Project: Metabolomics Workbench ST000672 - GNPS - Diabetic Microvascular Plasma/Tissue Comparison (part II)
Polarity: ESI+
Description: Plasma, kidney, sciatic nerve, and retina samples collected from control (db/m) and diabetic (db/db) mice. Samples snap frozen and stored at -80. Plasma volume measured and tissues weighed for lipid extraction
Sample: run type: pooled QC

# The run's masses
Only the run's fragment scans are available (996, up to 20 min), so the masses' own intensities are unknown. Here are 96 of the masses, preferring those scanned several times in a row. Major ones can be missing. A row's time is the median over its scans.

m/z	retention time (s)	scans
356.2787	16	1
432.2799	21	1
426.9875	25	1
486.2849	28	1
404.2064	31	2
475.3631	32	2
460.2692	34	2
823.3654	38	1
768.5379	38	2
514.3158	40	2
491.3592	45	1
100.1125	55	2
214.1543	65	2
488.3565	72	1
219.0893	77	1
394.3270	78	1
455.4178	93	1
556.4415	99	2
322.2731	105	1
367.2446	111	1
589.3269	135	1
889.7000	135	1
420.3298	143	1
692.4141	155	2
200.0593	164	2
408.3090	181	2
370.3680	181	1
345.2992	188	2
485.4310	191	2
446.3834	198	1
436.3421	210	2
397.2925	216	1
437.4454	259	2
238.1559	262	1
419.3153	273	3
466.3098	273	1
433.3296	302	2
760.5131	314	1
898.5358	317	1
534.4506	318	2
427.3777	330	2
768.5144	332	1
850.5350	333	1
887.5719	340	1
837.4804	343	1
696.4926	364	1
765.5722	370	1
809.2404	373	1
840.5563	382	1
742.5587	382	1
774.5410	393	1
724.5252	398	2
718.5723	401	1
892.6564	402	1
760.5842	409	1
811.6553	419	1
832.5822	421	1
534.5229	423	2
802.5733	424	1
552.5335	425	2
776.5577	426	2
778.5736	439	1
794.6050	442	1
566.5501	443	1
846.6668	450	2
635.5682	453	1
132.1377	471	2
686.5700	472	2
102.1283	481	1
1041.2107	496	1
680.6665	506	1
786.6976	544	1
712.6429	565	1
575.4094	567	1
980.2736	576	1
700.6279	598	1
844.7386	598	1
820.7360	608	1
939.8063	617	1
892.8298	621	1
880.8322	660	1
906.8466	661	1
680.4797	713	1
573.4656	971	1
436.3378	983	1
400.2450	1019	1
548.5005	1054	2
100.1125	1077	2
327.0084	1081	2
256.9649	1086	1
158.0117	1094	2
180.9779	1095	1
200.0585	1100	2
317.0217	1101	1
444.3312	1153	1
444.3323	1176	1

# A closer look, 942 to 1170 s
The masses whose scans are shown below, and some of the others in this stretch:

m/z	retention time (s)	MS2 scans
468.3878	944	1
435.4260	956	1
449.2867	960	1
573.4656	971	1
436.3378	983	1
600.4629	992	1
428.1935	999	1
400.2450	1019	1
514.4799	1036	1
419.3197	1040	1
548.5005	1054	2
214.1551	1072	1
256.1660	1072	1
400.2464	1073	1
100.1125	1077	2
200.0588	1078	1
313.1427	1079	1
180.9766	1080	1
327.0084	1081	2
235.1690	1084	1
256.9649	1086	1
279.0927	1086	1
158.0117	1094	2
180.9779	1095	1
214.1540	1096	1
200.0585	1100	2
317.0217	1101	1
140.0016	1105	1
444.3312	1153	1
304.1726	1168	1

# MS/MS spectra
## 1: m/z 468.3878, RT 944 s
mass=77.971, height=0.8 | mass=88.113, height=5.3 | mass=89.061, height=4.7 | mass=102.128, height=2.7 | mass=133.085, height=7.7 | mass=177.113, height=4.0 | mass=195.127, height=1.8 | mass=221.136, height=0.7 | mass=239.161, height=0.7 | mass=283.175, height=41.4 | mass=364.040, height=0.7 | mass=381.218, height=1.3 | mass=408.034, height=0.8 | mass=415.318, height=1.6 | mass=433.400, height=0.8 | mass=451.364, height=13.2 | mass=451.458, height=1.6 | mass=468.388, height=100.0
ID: Tentatively Hexaethylene glycol monododecyl ether, CCCCCCCCCCCCOCCOCCOCCOCCOCCOCCO or a related isomer (C24H50O7, [M+NH4]+). Estimated probability 0.51. Class: Organooxygen compounds.
Annotated peaks:
468.388 C24H54NO7+ precursor
451.364 C24H51O7+ loss of NH3
283.175 C12H27O7+ loss of C12H27N
Chance of each structure for C24H50O7 [M+NH4]+:
Hexaethylene glycol monododecyl ether, CCCCCCCCCCCCOCCOCCOCCOCCOCCOCCO (27%)
CCCCCCCCCCC(C)OCCOCCOCCOCCOCCOCCO (in silico) (4%)
CCCCCCCC(CCCC)OCCOCCOCCOCCOCCOCCO (3%)
other (66%)

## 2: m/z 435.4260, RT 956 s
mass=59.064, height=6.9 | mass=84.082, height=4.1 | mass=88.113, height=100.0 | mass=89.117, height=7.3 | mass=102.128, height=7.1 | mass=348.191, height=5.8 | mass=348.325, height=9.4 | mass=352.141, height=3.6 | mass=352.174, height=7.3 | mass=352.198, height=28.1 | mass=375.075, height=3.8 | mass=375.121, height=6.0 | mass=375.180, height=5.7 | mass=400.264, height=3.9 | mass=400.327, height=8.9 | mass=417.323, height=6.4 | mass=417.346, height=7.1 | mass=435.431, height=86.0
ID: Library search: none. No confident formula. Fragments with one fitting formula: 102.128 C6H16N+, 88.113 C5H14N+.

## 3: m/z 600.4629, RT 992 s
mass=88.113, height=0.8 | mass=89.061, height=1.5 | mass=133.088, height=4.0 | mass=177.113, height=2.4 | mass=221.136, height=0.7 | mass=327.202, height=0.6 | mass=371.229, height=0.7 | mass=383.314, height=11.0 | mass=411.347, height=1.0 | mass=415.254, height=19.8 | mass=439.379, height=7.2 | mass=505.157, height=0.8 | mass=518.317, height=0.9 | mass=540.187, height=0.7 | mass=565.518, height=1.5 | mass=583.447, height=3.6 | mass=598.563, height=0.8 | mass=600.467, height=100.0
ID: The ion is C30H66NO10+. Estimated probability 0.94. Class: Organooxygen compounds.
Annotated peaks:
600.467 C30H66NO10+ precursor
439.379 C27H51O4+
415.254 C18H39O10+ loss of C12H27N
177.113 C8H17O4+
89.061 C4H9O2+

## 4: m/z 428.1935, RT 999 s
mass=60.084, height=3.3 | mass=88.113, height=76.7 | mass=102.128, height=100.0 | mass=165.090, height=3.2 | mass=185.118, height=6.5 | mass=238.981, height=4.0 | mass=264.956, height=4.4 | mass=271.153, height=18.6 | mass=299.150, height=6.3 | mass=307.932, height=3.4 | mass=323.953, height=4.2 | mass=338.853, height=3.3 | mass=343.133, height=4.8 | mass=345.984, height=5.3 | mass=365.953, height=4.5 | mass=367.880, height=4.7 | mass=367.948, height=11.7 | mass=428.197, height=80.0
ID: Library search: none. No confident formula. Fragments with one fitting formula: 102.128 C6H16N+, 88.113 C5H14N+.

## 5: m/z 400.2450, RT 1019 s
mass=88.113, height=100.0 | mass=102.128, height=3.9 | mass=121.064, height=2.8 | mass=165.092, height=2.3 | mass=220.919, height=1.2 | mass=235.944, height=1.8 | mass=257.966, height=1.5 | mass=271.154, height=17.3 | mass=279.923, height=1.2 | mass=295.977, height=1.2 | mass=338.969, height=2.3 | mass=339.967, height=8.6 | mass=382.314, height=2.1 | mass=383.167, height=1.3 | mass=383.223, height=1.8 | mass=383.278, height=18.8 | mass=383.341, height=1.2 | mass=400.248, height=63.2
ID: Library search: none. Tentative formulas, best first: C17H39NO7P+, score 0.35. Fragments with one fitting formula: 88.113 C5H14N+.

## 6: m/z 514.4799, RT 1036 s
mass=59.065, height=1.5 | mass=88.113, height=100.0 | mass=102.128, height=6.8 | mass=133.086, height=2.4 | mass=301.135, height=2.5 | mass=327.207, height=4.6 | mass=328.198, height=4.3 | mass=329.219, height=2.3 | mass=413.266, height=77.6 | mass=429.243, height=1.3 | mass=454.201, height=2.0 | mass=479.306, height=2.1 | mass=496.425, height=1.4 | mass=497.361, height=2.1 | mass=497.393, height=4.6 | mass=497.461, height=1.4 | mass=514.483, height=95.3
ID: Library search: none. No confident formula. Fragments with one fitting formula: 102.128 C6H16N+, 88.113 C5H14N+.

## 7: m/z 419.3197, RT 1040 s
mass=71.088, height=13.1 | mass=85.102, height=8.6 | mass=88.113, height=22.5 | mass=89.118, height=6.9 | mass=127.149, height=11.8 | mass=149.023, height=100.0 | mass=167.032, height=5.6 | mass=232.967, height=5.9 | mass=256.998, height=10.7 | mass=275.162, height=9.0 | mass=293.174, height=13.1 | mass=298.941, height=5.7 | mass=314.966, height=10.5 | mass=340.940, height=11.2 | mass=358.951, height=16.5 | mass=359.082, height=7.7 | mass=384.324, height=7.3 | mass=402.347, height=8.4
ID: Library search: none. No confident formula. Fragments with one fitting formula: 127.149 C9H19+, 85.102 C6H13+.

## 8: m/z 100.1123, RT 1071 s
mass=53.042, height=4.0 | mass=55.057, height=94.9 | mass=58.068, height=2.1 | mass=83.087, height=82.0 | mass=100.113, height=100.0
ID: The ion is C6H14N+.

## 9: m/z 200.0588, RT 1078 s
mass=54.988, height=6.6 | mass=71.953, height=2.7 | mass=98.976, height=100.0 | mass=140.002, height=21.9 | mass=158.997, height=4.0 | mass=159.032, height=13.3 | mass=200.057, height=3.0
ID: Reads as calcium adduct ion (CaC7H14NO3+). Estimated probability 0.58.

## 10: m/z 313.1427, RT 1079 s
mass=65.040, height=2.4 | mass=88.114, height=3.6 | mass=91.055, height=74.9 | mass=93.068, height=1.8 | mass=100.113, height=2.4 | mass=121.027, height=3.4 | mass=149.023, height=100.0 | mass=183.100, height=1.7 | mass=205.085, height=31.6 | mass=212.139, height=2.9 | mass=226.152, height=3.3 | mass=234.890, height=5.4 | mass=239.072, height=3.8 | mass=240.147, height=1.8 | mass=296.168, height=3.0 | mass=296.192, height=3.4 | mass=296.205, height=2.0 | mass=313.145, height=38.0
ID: [M+H]+ of C19H20O4; probably Benzyl butyl phthalate, CCCCOC(=O)c1ccccc1C(=O)OCc1ccccc1 or a near isomer. Estimated probability 0.80. Class: Benzene and substituted derivatives.
Annotated peaks:
313.145 C19H21O4+ precursor
205.085 C12H13O3+ loss of C7H8O
149.023 C8H5O3+ loss of C11H16O
91.055 C7H7+
Chance of each structure for C19H20O4 [M+H]+:
Benzyl butyl phthalate, CCCCOC(=O)c1ccccc1C(=O)OCc1ccccc1 (44%)
other (56%)

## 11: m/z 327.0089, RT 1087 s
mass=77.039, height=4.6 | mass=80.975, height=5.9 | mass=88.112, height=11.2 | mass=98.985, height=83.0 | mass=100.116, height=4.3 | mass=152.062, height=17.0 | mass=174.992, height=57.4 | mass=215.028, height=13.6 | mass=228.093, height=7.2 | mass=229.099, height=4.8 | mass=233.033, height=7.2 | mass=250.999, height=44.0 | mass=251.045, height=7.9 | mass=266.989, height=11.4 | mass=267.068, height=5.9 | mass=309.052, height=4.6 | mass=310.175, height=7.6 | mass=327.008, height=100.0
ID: Tentative composition C9H19Cl3O4P+. A better scan would help confirm this.

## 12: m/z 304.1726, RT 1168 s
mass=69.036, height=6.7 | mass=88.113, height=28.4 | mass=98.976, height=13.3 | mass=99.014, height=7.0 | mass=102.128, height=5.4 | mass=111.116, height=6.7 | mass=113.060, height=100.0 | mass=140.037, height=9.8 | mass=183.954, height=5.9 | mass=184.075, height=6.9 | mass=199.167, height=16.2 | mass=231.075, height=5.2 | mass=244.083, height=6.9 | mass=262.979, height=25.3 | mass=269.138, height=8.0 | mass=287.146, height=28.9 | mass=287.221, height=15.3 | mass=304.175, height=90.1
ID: The ion is C14H26NO6+. Estimated probability 0.91.
Annotated peaks:
304.175 C14H26NO6+ precursor
269.138 C14H21O5+ loss of H2O + NH3
113.060 C6H9O2+ loss of C8H17NO4
111.116 C8H15+ loss of C6H11NO6

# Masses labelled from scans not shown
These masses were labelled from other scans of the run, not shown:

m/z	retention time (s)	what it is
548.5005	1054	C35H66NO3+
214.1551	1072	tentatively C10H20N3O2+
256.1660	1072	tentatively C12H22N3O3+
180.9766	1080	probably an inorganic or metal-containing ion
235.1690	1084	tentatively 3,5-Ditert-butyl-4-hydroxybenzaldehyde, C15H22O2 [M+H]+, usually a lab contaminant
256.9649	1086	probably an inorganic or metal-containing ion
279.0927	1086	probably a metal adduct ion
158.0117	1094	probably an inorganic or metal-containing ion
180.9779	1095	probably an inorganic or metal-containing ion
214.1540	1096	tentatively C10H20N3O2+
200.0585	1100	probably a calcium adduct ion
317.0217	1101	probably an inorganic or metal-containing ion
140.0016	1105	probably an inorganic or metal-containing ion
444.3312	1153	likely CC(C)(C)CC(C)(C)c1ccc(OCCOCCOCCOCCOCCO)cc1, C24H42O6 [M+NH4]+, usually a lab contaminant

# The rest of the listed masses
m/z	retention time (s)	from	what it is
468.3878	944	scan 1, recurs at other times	tentatively Hexaethylene glycol monododecyl ether or an isomer, C24H50O7 [M+NH4]+, usually a lab contaminant (perhaps background, or a peak's tail)
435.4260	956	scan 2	not assigned
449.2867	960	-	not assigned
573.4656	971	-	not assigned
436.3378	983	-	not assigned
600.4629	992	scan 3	C30H66NO10+
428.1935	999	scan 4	not assigned
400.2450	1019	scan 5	not assigned
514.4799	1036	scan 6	not assigned
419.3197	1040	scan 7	not assigned
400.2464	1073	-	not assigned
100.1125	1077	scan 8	probably C6H14N+
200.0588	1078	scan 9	probably a calcium adduct ion
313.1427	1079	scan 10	likely Benzyl butyl phthalate or an isomer, C19H20O4 [M+H]+, usually a lab contaminant
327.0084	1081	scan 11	tentatively C9H19Cl3O4P+
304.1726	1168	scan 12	C14H26NO6+